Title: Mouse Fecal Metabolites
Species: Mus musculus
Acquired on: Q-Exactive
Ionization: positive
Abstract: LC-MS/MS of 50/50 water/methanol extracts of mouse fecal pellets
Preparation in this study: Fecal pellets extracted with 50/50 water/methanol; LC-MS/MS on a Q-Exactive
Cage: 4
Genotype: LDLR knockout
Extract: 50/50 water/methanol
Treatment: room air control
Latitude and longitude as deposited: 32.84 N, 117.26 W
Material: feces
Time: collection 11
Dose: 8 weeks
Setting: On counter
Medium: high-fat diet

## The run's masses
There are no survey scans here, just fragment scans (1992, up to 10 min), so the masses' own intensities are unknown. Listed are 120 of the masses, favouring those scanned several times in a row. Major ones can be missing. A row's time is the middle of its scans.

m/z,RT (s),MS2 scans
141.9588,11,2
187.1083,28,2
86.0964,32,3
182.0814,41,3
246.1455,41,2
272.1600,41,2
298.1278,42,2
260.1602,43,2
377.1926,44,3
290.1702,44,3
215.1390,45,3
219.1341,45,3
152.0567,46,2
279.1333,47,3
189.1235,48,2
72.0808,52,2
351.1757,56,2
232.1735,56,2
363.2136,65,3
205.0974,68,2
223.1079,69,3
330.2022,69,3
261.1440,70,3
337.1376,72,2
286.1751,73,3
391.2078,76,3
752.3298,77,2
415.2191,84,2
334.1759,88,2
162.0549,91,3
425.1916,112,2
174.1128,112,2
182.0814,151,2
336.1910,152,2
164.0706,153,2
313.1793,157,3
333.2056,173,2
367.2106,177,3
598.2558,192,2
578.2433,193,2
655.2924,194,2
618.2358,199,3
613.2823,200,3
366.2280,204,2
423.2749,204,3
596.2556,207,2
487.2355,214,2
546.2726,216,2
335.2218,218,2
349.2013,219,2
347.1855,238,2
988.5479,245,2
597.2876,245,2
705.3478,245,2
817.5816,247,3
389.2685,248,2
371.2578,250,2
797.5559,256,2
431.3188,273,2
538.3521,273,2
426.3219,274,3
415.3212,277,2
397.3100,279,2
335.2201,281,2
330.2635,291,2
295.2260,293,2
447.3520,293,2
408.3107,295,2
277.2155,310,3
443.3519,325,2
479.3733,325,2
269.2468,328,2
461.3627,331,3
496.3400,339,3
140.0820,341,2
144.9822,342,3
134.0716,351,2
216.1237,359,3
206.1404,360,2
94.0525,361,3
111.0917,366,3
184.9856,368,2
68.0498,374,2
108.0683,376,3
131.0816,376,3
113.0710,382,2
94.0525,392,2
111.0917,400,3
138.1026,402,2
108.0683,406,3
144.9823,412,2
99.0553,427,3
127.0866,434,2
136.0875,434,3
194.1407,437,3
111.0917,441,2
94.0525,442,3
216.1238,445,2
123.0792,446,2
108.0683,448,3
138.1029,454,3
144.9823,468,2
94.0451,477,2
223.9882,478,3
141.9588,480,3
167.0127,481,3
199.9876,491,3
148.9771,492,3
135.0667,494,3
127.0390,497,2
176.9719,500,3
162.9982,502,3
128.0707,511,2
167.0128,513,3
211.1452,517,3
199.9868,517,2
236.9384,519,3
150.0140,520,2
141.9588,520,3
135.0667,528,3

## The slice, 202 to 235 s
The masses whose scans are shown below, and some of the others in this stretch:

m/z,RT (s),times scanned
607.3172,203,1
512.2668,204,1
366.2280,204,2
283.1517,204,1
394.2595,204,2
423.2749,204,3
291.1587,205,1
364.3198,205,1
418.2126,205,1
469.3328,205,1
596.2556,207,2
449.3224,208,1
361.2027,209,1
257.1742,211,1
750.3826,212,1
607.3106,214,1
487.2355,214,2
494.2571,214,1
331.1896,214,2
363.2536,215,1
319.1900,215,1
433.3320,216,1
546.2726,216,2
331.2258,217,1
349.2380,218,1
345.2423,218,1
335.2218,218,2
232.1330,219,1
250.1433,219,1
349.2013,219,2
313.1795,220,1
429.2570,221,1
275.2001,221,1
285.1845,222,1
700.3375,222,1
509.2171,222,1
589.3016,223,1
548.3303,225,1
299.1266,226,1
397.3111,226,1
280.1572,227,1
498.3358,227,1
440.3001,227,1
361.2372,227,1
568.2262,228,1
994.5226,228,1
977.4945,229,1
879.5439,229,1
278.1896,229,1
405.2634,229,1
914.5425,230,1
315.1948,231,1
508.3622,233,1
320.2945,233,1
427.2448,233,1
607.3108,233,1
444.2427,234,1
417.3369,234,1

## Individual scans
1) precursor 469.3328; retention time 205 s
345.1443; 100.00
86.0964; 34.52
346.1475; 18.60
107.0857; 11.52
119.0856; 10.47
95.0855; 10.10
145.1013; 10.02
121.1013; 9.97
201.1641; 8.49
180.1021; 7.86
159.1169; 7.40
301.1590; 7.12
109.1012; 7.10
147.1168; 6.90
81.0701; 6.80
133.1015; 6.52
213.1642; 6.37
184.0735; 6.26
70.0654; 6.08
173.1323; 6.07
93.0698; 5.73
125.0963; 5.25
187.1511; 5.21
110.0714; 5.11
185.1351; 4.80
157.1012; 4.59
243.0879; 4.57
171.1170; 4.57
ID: Fragments with one fitting formula: 173.1323 C13H17+, 159.1169 C12H15+, 147.1168 C11H15+, 145.1013 C11H13+, 133.1015 C10H13+, 121.1013 C9H13+, 119.0856 C9H11+, 109.1012 C8H13+, 107.0857 C8H11+, 95.0855 C7H11+, 93.0698 C7H9+, 86.0964 C5H12N+, 81.0701 C6H9+, 70.0654 C4H8N+. No formula scored well. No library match.

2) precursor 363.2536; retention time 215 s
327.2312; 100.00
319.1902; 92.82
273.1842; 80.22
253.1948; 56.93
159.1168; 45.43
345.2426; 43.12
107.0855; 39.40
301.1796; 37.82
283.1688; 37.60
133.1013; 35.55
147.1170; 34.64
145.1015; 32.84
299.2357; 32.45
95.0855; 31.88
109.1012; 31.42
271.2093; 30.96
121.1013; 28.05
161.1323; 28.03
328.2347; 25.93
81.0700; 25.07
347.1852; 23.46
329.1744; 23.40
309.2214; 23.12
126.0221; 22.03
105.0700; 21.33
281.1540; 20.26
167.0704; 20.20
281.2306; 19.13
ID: The ion is C22H35O4+. Class: Steroids and steroid derivatives.
Annotated peaks:
  345.2426 C22H33O3+ (loss of H2O)
  327.2312 C22H31O2+ (loss of 2 H2O)
  319.1902 C19H27O4+ (loss of C3H8)
  309.2214 C22H29O+ (loss of 3 H2O)
  301.1796 C19H25O3+
  299.2357 C21H31O+ (loss of CH2O2 + H2O)
  283.1688 C19H23O2+
  273.1842 C18H25O2+ (loss of C4H10O2)
  253.1948 C19H25+
  167.0704 C9H11O3+
  161.1323 C12H17+
  159.1168 C12H15+
  147.1170 C11H15+
  145.1015 C11H13+
  133.1013 C10H13+
  121.1013 C9H13+
  109.1012 C8H13+
  107.0855 C8H11+
  105.0700 C8H9+
  95.0855 C7H11+
  81.0700 C6H9+

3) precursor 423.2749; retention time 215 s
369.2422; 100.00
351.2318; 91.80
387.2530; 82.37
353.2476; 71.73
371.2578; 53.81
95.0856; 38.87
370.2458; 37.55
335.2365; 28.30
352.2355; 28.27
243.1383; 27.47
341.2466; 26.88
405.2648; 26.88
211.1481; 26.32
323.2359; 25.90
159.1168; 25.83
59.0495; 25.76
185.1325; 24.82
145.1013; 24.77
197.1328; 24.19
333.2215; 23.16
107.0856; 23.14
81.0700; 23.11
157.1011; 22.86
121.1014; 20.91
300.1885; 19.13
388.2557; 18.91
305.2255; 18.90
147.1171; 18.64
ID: C24H39O6+; most likely C24H38O6 as [M+H]+. No structure assigned. Class: Steroids and steroid derivatives.
Annotated peaks:
  405.2648 C24H37O5+ (loss of H2O)
  387.2530 C24H35O4+ (loss of 2 H2O)
  369.2422 C24H33O3+ (loss of 3 H2O)
  351.2318 C24H31O2+
  341.2466 C23H33O2+
  333.2215 C24H29O+
  323.2359 C23H31O+
  305.2255 C23H29+
  211.1481 C16H19+
  197.1328 C15H17+
  185.1325 C14H17+
  159.1168 C12H15+
  157.1011 C12H13+
  147.1171 C11H15+
  145.1013 C11H13+
  121.1014 C9H13+
  107.0856 C8H11+
  95.0856 C7H11+
  81.0700 C6H9+
  59.0495 C3H7O+
Candidates for C24H38O6 [M+H]+, with the chance of each:
  CC(CCC(=O)O)C1CCC2C3C(=O)C(O)C4CC(O)CCC4(C)C3CC(O)C12C: 0.08
  CC(CCC(=O)O)C1CCC2C3C(O)CC4CC(O)CCC4(C)C3C(=O)C(O)C12C: 0.04
  none of these: 0.88

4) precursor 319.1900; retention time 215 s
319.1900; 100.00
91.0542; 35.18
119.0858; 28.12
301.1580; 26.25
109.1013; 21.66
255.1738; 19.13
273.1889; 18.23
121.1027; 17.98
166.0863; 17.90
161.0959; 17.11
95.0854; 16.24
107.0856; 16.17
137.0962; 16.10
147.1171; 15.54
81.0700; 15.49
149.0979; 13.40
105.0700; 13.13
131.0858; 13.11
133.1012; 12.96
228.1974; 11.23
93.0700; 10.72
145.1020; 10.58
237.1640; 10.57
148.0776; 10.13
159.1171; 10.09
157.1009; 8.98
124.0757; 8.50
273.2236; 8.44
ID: The ion is C19H27O4+.
Annotated peaks:
  319.1900 C19H27O4+ (precursor)
  255.1738 C18H23O+ (loss of CH2O2 + H2O)
  237.1640 C18H21+
  161.0959 C11H13O+
  159.1171 C12H15+
  157.1009 C12H13+
  147.1171 C11H15+
  145.1020 C11H13+
  137.0962 C9H13O+
  133.1012 C10H13+
  131.0858 C10H11+
  119.0858 C9H11+
  109.1013 C8H13+
  107.0856 C8H11+
  105.0700 C8H9+
  95.0854 C7H11+
  93.0700 C7H9+
  91.0542 C7H7+
  81.0700 C6H9+

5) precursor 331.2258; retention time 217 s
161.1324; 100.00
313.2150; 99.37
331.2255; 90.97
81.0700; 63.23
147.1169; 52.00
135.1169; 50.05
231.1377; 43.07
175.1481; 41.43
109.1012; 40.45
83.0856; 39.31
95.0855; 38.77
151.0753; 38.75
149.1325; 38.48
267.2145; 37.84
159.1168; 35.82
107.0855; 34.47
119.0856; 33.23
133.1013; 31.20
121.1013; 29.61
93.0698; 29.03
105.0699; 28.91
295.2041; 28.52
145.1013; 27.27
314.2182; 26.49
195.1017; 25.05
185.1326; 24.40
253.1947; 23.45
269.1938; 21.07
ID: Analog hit: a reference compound | CC(CC(=O)O)C1CCC2C3CC(O)C4CC(O)CCC4(C)C3CCC12C | [M+H-H2O]+ | delta -30.0470 | -C2H6. That gives C21H31O3+. Treat the relationship as a lead only.
Annotated peaks:
  331.2255 C21H31O3+ (precursor)
  313.2150 C21H29O2+ (loss of H2O)
  295.2041 C21H27O+ (loss of 2 H2O)
  253.1947 C19H25+ (loss of C2H6O3)
  231.1377 C15H19O2+
  185.1326 C14H17+
  175.1481 C13H19+
  161.1324 C12H17+
  159.1168 C12H15+
  151.0753 C9H11O2+
  149.1325 C11H17+
  147.1169 C11H15+
  145.1013 C11H13+
  135.1169 C10H15+
  133.1013 C10H13+
  121.1013 C9H13+
  119.0856 C9H11+
  109.1012 C8H13+
  107.0855 C8H11+
  105.0699 C8H9+
  95.0855 C7H11+

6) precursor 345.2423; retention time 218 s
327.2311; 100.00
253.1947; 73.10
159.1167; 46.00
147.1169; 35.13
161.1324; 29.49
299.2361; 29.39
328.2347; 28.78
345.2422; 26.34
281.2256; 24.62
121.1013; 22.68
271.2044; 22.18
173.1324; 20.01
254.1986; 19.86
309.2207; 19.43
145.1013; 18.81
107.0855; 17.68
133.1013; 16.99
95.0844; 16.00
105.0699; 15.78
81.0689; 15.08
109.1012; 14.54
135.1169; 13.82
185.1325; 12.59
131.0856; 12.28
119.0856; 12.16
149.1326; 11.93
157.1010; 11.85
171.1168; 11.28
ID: The ion is C22H33O3+.
Annotated peaks:
  345.2422 C22H33O3+ (precursor)
  327.2311 C22H31O2+ (loss of H2O)
  309.2207 C22H29O+ (loss of 2 H2O)
  299.2361 C21H31O+ (loss of CH2O2)
  281.2256 C21H29+ (loss of CH2O2 + H2O)
  271.2044 C19H27O+ (loss of C3H6O2)
  253.1947 C19H25+ (loss of C3H8O3)
  185.1325 C14H17+
  173.1324 C13H17+
  171.1168 C13H15+
  161.1324 C12H17+
  159.1167 C12H15+
  157.1010 C12H13+
  149.1326 C11H17+
  147.1169 C11H15+
  145.1013 C11H13+
  135.1169 C10H15+
  133.1013 C10H13+
  131.0856 C10H11+
  121.1013 C9H13+
  119.0856 C9H11+
  109.1012 C8H13+
  107.0855 C8H11+
  105.0699 C8H9+
  95.0844 C7H11+
  81.0689 C6H9+

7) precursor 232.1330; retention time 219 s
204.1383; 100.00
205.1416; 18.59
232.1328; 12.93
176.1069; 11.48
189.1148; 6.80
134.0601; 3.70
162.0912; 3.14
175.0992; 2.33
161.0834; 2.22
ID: The ion is C14H18NO2+.
Annotated peaks:
  232.1328 C14H18NO2+ (precursor)
  204.1383 C13H18NO+ (loss of CO)
  176.1069 C11H14NO+ (loss of C3H4O)

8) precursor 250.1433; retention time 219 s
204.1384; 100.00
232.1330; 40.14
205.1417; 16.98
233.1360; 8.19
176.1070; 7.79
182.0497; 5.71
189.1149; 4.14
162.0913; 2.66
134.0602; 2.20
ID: The ion is C14H20NO3+.
Annotated peaks:
  232.1330 C14H18NO2+ (loss of H2O)
  204.1384 C13H18NO+ (loss of CH2O2)
  176.1070 C11H14NO+ (loss of C3H6O2)

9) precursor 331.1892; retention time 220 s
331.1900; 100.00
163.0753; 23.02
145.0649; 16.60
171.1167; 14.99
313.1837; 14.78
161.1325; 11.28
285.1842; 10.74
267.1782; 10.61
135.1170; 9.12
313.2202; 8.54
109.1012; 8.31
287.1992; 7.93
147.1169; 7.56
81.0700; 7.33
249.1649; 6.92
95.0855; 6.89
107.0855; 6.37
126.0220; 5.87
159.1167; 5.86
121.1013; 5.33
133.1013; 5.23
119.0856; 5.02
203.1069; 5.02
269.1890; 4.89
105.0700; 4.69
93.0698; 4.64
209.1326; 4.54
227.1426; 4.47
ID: The ion is C20H27O4+.
Annotated peaks:
  331.1900 C20H27O4+ (precursor)
  287.1992 C19H27O2+ (loss of CO2)
  285.1842 C19H25O2+ (loss of CH2O2)
  269.1890 C19H25O+ (loss of CH2O3)
  249.1649 C19H21+
  227.1426 C16H19O+
  209.1326 C16H17+
  203.1069 C13H15O2+
  171.1167 C13H15+
  163.0753 C10H11O2+
  161.1325 C12H17+
  159.1167 C12H15+
  147.1169 C11H15+
  145.0649 C10H9O+
  135.1170 C10H15+
  133.1013 C10H13+
  121.1013 C9H13+
  119.0856 C9H11+
  109.1012 C8H13+
  107.0855 C8H11+
  105.0700 C8H9+
  95.0855 C7H11+
  93.0698 C7H9+
  81.0700 C6H9+

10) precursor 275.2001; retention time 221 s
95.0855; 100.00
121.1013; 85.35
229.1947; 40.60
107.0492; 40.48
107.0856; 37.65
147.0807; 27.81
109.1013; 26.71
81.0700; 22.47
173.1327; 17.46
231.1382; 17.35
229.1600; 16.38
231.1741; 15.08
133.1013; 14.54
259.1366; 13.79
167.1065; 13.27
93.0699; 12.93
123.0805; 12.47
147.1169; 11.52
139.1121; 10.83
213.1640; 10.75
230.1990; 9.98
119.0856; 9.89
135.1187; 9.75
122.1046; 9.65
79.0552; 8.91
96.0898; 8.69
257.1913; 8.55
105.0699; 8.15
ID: The ion is C18H27O2+.
Annotated peaks:
  257.1913 C18H25O+ (loss of H2O)
  231.1741 C16H23O+ (loss of C2H4O)
  231.1382 C15H19O2+ (loss of C3H8)
  229.1947 C17H25+ (loss of CH2O2)
  229.1600 C16H21O+ (loss of C2H6O)
  213.1640 C16H21+ (loss of C2H6O2)
  173.1327 C13H17+
  167.1065 C10H15O2+
  147.1169 C11H15+
  147.0807 C10H11O+
  139.1121 C9H15O+
  133.1013 C10H13+
  123.0805 C8H11O+
  121.1013 C9H13+
  119.0856 C9H11+
  109.1013 C8H13+
  107.0856 C8H11+
  107.0492 C7H7O+
  105.0699 C8H9+
  95.0855 C7H11+
  93.0699 C7H9+
  81.0700 C6H9+
  79.0552 C6H7+

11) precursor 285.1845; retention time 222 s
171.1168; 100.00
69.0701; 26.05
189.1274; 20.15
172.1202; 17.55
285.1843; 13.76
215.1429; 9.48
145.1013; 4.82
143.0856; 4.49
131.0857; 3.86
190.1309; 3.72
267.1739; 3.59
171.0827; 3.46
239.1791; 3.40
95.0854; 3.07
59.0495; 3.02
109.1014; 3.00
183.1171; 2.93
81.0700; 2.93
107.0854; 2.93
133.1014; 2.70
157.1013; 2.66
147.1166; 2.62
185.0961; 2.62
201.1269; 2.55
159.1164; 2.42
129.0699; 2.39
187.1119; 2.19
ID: The ion is C19H25O2+.
Annotated peaks:
  285.1843 C19H25O2+ (precursor)
  215.1429 C15H19O+ (loss of C4H6O)
  189.1274 C13H17O+ (loss of C6H8O)
  171.1168 C13H15+
  145.1013 C11H13+
  143.0856 C11H11+
  69.0701 C5H9+

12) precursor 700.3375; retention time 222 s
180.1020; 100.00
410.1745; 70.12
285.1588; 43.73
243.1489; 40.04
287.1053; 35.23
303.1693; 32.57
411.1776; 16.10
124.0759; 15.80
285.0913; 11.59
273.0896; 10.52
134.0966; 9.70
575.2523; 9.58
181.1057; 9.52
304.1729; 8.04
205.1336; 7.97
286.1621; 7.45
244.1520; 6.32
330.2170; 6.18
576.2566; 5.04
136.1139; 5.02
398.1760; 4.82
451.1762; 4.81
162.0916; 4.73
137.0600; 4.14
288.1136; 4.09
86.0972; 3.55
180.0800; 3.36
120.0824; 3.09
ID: C35H50N5O8S+; most likely C35H49N5O8S as [M+H]+. No structure assigned. Class: Tetrapyrroles and derivatives.
Annotated peaks:
  575.2523 C28H39N4O7S+
  410.1745 C19H28N3O5S+
  330.2170 C19H28N3O2+
  303.1693 C17H23N2O3+
  243.1489 C15H19N2O+
  205.1336 C12H17N2O+
  180.1020 C10H14NO2+
  162.0916 C10H12NO+
  137.0600 C8H9O2+
  134.0966 C9H12N+
  124.0759 C7H10NO+
Candidates for C35H49N5O8S [M+H]+, with the chance of each:
  CCC1=C(C)C(Cc2[nH]c(Cc3[nH]c(CC4NC(=O)C(C)=C4CC)c(C)c3CCC(=O)O)c(CCC(=O)NCCS(=O)(=O)O)c2C)NC1=O (in silico): 0.06
  CCC1=C(C)C(Cc2[nH]c(Cc3[nH]c(CC4NC(=O)C(C)=C4CC)c(C)c3CCC(=O)NCCS(=O)(=O)O)c(CCC(=O)O)c2C)NC1=O (in silico): 0.05
  none of these: 0.89

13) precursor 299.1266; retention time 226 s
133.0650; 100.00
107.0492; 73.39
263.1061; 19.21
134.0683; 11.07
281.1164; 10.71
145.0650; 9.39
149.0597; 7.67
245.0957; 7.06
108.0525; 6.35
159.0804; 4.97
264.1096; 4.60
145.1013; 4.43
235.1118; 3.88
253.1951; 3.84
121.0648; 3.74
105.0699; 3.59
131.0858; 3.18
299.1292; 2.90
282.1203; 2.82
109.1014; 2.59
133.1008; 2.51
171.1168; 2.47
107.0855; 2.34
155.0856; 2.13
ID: Enterolactone, C18H18O4, [M+H]+, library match (level 2). SMILES O=C1OCC(Cc2cccc(O)c2)C1Cc1cccc(O)c1 Isomers are not excluded. Compound class: Furanoid lignans.
Annotated peaks:
  299.1292 C18H19O4+ (precursor)
  281.1164 C18H17O3+ (loss of H2O)
  263.1061 C18H15O2+ (loss of 2 H2O)
  245.0957 C18H13O+ (loss of 3 H2O)
  235.1118 C17H15O+ (loss of CH2O2 + H2O)
  159.0804 C11H11O+
  149.0597 C9H9O2+
  145.0650 C10H9O+
  133.0650 C9H9O+
  121.0648 C8H9O+
  107.0492 C7H7O+ from *Cc1cccc(O)c1
  105.0699 C8H9+

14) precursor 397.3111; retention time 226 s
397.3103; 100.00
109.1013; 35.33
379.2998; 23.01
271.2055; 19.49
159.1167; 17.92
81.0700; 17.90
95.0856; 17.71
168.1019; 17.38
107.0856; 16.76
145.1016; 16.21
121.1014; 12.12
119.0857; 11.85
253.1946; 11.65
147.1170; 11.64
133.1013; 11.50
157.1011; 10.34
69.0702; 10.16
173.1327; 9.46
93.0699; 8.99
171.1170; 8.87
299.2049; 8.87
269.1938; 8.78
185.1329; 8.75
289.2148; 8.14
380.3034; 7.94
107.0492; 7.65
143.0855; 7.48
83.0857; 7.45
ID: The ion is C27H41O2+. Class: Steroids and steroid derivatives.
Annotated peaks:
  397.3103 C27H41O2+ (precursor)
  379.2998 C27H39O+ (loss of H2O)
  289.2148 C19H29O2+
  271.2055 C19H27O+
  253.1946 C19H25+
  185.1329 C14H17+
  173.1327 C13H17+
  171.1170 C13H15+
  159.1167 C12H15+
  157.1011 C12H13+
  147.1170 C11H15+
  145.1016 C11H13+
  143.0855 C11H11+
  133.1013 C10H13+
  121.1014 C9H13+
  119.0857 C9H11+
  109.1013 C8H13+
  107.0856 C8H11+
  107.0492 C7H7O+
  95.0856 C7H11+
  93.0699 C7H9+
  83.0857 C6H11+
  81.0700 C6H9+
  69.0702 C5H9+

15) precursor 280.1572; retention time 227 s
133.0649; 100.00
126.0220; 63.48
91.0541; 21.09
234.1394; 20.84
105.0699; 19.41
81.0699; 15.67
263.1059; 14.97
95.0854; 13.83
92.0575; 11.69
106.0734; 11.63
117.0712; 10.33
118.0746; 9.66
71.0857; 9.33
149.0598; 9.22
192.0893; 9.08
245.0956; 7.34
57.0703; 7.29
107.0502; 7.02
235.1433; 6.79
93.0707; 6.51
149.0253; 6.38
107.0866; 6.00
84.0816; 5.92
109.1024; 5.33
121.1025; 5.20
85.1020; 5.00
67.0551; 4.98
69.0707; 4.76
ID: Likely Tau-C10:0, CCCCCCCCCC(=O)NCCS(=O)(=O)O or a close isomer (C12H25NO4S, [M+H]+). Class: Fatty Acyls.
Annotated peaks:
  149.0598 C9H9O2+
  133.0649 C9H9O+
  126.0220 C2H8NO3S+
  109.1024 C8H13+
  107.0866 C8H11+
  107.0502 C7H7O+
  105.0699 C8H9+
  95.0854 C7H11+
  93.0707 C7H9+
  91.0541 C7H7+
  85.1020 C6H13+
  84.0816 C5H10N+
  81.0699 C6H9+
  71.0857 C5H11+
  69.0707 C5H9+
  67.0551 C5H7+
  57.0703 C4H9+
Candidates for C12H25NO4S [M+H]+, with the chance of each:
  Tau-C10:0, CCCCCCCCCC(=O)NCCS(=O)(=O)O: 0.21
  none of these: 0.79

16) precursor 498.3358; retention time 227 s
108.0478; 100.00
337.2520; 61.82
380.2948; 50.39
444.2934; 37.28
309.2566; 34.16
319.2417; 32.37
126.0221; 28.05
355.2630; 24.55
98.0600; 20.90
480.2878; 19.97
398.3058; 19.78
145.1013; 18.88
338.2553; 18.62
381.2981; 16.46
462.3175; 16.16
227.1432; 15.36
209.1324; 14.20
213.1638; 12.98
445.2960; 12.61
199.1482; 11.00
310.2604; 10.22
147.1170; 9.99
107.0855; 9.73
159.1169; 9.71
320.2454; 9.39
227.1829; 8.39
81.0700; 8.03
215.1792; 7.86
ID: Precursor loses 2 H2O to 462.3175. Fragments with one fitting formula: 159.1169 C12H15+, 147.1170 C11H15+, 145.1013 C11H13+, 107.0855 C8H11+, 81.0700 C6H9+. No formula scored well. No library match.

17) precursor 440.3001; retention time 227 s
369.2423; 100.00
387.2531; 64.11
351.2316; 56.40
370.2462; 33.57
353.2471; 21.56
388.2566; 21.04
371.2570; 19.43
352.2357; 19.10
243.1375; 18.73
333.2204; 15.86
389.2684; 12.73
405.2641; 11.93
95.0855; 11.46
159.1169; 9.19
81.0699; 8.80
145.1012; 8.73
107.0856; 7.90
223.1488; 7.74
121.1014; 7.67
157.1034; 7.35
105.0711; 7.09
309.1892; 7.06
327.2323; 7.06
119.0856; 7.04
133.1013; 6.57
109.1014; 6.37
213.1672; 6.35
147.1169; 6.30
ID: C24H42NO6+; most likely C24H38O6 as [M+NH4]+. No structure assigned. Class: Steroids and steroid derivatives.
Annotated peaks:
  405.2641 C24H37O5+ (loss of H2O + NH3)
  387.2531 C24H35O4+ (loss of 2 H2O + NH3)
  369.2423 C24H33O3+
  351.2316 C24H31O2+
  327.2323 C22H31O2+
  223.1488 C17H19+
  159.1169 C12H15+
  147.1169 C11H15+
  145.1012 C11H13+
  133.1013 C10H13+
  121.1014 C9H13+
  119.0856 C9H11+
  109.1014 C8H13+
  107.0856 C8H11+
  95.0855 C7H11+
  81.0699 C6H9+
Candidates for C24H38O6 [M+NH4]+, with the chance of each:
  CC(CCC(=O)O)C1CCC2C3C(=O)C(O)C4CC(O)CCC4(C)C3CC(O)C12C: 0.08
  CC(CCC(=O)O)C1CCC2C3C(O)CC4CC(O)CCC4(C)C3C(O)C(=O)C12C: 0.05
  none of these: 0.87

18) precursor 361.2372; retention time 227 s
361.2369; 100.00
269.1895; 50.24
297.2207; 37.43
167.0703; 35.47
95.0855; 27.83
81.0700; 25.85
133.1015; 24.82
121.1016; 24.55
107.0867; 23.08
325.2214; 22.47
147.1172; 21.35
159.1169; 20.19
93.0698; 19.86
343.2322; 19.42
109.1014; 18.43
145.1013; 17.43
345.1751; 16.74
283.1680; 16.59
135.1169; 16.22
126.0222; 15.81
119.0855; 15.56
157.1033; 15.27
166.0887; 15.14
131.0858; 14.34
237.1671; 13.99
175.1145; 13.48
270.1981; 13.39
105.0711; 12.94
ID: C22H33O4+; most likely C22H32O4 as [M+H]+. No structure assigned.
Annotated peaks:
  361.2369 C22H33O4+ (precursor)
  297.2207 C21H29O+ (loss of CH2O2 + H2O)
  283.1680 C19H23O2+
  270.1981 C19H26O+•
  269.1895 C19H25O+ (loss of C3H8O3)
  167.0703 C9H11O3+
  159.1169 C12H15+
  147.1172 C11H15+
  145.1013 C11H13+
  135.1169 C10H15+
  133.1015 C10H13+
  131.0858 C10H11+
  121.1016 C9H13+
  119.0855 C9H11+
  109.1014 C8H13+
  107.0867 C8H11+
  95.0855 C7H11+
  93.0698 C7H9+
  81.0700 C6H9+
Candidates for C22H32O4 [M+H]+, with the chance of each:
  CC(C(=O)O)C1CCC2C3CCC4CC5CCC4(C)C3(O5)C(=O)CC12C: 0.09
  CC(C(=O)O)C1CCC2C3CCC4CC(=O)CCC4(C)C3C(=O)CC12C: 0.04
  CC(C(=O)O)C1CCC2C3CC(=O)C4CC(=O)CCC4(C)C3CCC12C (in silico): 0.03
  none of these: 0.84

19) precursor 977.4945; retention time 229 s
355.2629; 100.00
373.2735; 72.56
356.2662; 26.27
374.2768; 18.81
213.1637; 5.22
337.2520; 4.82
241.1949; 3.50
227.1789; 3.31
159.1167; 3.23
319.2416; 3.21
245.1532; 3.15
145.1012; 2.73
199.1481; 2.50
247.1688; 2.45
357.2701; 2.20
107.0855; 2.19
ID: The ion is C48H81O16S2+. Class: Steroids and steroid derivatives.
Annotated peaks:
  373.2735 C24H37O3+
  355.2629 C24H35O2+
  337.2520 C24H33O+
  213.1637 C16H21+
Candidates for C24H40O8S [2M+H]+, with the chance of each:
  Cholic acid 3-sulfate, CC(CCC(=O)O)C1CCC2C3C(O)CC4CC(OS(=O)(=O)O)CCC4(C)C3CC(O)C12C: 0.13
  none of these: 0.87

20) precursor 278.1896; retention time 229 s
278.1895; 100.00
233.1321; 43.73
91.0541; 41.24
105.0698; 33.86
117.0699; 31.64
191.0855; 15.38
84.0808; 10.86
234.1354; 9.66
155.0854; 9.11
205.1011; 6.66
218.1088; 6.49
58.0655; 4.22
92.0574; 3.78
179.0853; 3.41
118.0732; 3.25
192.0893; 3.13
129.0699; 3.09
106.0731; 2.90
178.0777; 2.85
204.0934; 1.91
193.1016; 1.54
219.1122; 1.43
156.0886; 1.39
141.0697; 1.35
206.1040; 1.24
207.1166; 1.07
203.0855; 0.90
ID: Neutral formula C20H23N ([M+H]+); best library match Amitriptyline, SMILES c1cccc2c1CCc1ccccc1C2=CCCN(C)C. (Benzenoids / Dibenzocycloheptenes).
Annotated peaks:
  278.1895 C20H24N+ (precursor)
  233.1321 C18H17+ (loss of C2H7N)
  218.1088 C17H14+•
  207.1166 C16H15+ from *C=C1c2ccccc2CCc2ccccc21
  205.1011 C16H13+ from *C=C1c2ccccc2CCc2ccccc21
  193.1016 C15H13+ (loss of C5H11N)
  191.0855 C15H11+ (loss of C5H13N)
  179.0853 C14H11+ (loss of C6H13N)
  155.0854 C12H11+
  141.0697 C11H9+
  129.0699 C10H9+
  117.0699 C9H9+
  105.0698 C8H9+
  91.0541 C7H7+ benzyl/tropylium
  84.0808 C5H10N+
  58.0655 C3H8N+ dimethyliminium

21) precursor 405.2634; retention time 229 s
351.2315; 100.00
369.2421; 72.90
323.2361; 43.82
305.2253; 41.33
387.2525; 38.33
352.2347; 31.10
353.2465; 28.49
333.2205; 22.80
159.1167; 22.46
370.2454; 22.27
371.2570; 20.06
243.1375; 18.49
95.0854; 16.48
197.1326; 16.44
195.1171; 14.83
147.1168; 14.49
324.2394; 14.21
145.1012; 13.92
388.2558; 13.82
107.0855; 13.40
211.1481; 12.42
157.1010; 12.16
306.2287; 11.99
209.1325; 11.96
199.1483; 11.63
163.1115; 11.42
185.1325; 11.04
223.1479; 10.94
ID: Elutes with scan 17, and together they fit one molecule, C24H38O6, as [M+NH4]+ there and [M+H-H2O]+ here. Going by this scan only: [M+H]+ of C24H36O5. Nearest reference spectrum 3a-7,12-diketo-cholanic-acid, CC(CCC(=O)O)C1CCC2C3C(=O)CC4CC(O)CCC4(C)C3CC(=O)C12C; the fit is partial, so an isomer is as likely. Belongs to Lipids and lipid-like molecules > Steroids and steroid derivatives.
Annotated peaks:
  387.2525 C24H35O4+ (loss of H2O)
  369.2421 C24H33O3+ (loss of 2 H2O)
  351.2315 C24H31O2+ (loss of 3 H2O)
  323.2361 C23H31O+
  305.2253 C23H29+
  243.1375 C16H19O2+
  211.1481 C16H19+
  209.1325 C16H17+
  199.1483 C15H19+
  197.1326 C15H17+
  195.1171 C15H15+
  185.1325 C14H17+
  163.1115 C11H15O+
  159.1167 C12H15+
  157.1010 C12H13+
  147.1168 C11H15+
  145.1012 C11H13+
  107.0855 C8H11+
  95.0854 C7H11+

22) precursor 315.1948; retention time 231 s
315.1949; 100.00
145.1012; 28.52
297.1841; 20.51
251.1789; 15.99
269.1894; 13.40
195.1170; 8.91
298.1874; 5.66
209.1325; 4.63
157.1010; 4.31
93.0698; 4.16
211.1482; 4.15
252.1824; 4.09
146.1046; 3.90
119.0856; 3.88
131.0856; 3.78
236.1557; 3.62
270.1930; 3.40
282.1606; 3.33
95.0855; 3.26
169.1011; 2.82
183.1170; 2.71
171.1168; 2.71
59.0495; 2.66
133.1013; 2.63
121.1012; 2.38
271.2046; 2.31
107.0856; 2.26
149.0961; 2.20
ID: The ion is C20H27O3+. Class: Prenol lipids.
Annotated peaks:
  315.1949 C20H27O3+ (precursor)
  297.1841 C20H25O2+ (loss of H2O)
  282.1606 C19H22O2+•
  271.2046 C19H27O+ (loss of CO2)
  269.1894 C19H25O+ (loss of CH2O2)
  251.1789 C19H23+ (loss of CH2O2 + H2O)
  236.1557 C18H20+•
  211.1482 C16H19+
  209.1325 C16H17+
  195.1170 C15H15+
  183.1170 C14H15+
  171.1168 C13H15+
  169.1011 C13H13+
  157.1010 C12H13+
  149.0961 C10H13O+
  145.1012 C11H13+
  133.1013 C10H13+
  131.0856 C10H11+
  121.1012 C9H13+
  119.0856 C9H11+
  107.0856 C8H11+
  95.0855 C7H11+
  93.0698 C7H9+
  59.0495 C3H7O+

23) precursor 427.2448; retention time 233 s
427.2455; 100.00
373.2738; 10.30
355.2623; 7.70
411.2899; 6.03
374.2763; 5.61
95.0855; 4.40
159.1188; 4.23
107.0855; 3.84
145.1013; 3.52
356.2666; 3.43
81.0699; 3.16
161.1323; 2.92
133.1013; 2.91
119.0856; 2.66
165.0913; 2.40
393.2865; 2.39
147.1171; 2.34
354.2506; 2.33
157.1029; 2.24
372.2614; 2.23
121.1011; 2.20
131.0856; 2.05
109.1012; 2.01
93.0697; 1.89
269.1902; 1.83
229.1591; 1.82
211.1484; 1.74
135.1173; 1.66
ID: Comes out with scan 21, and the two masses fit one molecule, C24H36O5, as [M+H]+ there and [M+Na]+ here. That would make the ion C24H36NaO5+.
Annotated peaks:
  427.2455 C24H36NaO5+ (precursor)
  354.2506 C22H35NaO2+•
  269.1902 C19H25O+
  229.1591 C16H21O+
  211.1484 C16H19+
  165.0913 C10H13O2+
  161.1323 C12H17+
  147.1171 C11H15+
  145.1013 C11H13+
  135.1173 C10H15+
  133.1013 C10H13+
  131.0856 C10H11+
  121.1011 C9H13+
  119.0856 C9H11+
  109.1012 C8H13+
  107.0855 C8H11+
  95.0855 C7H11+
  93.0697 C7H9+
  81.0699 C6H9+

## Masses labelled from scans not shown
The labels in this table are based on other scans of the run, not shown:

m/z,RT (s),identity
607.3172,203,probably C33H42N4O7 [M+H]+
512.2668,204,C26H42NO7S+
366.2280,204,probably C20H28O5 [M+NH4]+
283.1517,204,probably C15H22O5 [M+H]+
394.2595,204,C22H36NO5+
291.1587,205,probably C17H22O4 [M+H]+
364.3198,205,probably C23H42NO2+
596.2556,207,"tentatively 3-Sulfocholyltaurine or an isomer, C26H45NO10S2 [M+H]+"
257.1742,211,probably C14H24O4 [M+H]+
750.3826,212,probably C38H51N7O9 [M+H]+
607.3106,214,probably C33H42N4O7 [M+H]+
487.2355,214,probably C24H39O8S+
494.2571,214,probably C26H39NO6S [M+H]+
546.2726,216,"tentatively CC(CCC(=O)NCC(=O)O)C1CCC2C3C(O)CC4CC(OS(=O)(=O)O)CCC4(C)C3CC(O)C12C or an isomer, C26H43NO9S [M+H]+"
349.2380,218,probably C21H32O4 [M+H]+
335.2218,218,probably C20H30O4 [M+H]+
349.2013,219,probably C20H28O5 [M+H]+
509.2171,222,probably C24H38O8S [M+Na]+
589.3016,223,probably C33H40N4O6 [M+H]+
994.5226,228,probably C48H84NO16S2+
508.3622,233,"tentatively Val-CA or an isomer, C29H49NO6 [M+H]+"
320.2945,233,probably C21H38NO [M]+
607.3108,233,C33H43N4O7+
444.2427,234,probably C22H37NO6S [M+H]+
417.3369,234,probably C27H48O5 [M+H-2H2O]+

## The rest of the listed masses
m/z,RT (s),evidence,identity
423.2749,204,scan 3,probably C24H38O6 [M+H]+
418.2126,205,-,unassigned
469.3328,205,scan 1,unassigned
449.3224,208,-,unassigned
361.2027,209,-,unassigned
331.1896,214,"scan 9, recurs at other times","C20H27O4+ (perhaps background, or a peak's tail)"
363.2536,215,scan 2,C22H35O4+
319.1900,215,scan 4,C19H27O4+
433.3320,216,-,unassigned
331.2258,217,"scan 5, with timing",probably [M+H-H2O]+ of the molecule that gives 349.2380 (C21H32O4)
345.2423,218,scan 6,C22H33O3+
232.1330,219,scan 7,C14H18NO2+
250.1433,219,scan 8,C14H20NO3+
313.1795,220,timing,probably [M+H-2H2O]+ of the molecule that gives 349.2013 (C20H28O5)
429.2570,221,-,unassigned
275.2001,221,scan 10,C18H27O2+
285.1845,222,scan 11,C19H25O2+
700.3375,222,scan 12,probably C35H49N5O8S [M+H]+
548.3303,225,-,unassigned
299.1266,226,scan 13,"putatively Enterolactone, C18H18O4 [M+H]+"
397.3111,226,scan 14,C27H41O2+
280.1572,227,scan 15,"likely Tau-C10:0 or an isomer, C12H25NO4S [M+H]+"
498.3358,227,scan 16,unassigned
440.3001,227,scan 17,probably C24H38O6 [M+NH4]+
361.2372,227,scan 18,probably C22H32O4 [M+H]+
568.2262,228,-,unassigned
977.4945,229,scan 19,C48H81O16S2+
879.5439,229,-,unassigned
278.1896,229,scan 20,"putatively Amitriptyline, C20H23N [M+H]+"
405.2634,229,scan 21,"tentatively 3a-7,12-diketo-cholanic-acid or an isomer, C24H36O5 [M+H]+"
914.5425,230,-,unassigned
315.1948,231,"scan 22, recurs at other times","C20H27O3+ (perhaps background, or a peak's tail)"
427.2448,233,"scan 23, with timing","probably [M+Na]+ of the molecule that gives 405.2634 (tentatively 3a-7,12-diketo-cholanic-acid or an isomer)"

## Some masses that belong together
- At 218 s, 2 masses probably come from one molecule, C21H32O4: 349.2380 [M+H]+ and 331.2258 [M+H-H2O]+.
- At 219 s, 2 masses probably come from one molecule, C20H28O5: 349.2013 [M+H]+ and 313.1795 [M+H-2H2O]+.
- At 229 s, 2 masses probably come from one molecule, tentatively 3a-7,12-diketo-cholanic-acid or an isomer (C24H36O5): 405.2634 [M+H]+ and 427.2448 [M+Na]+.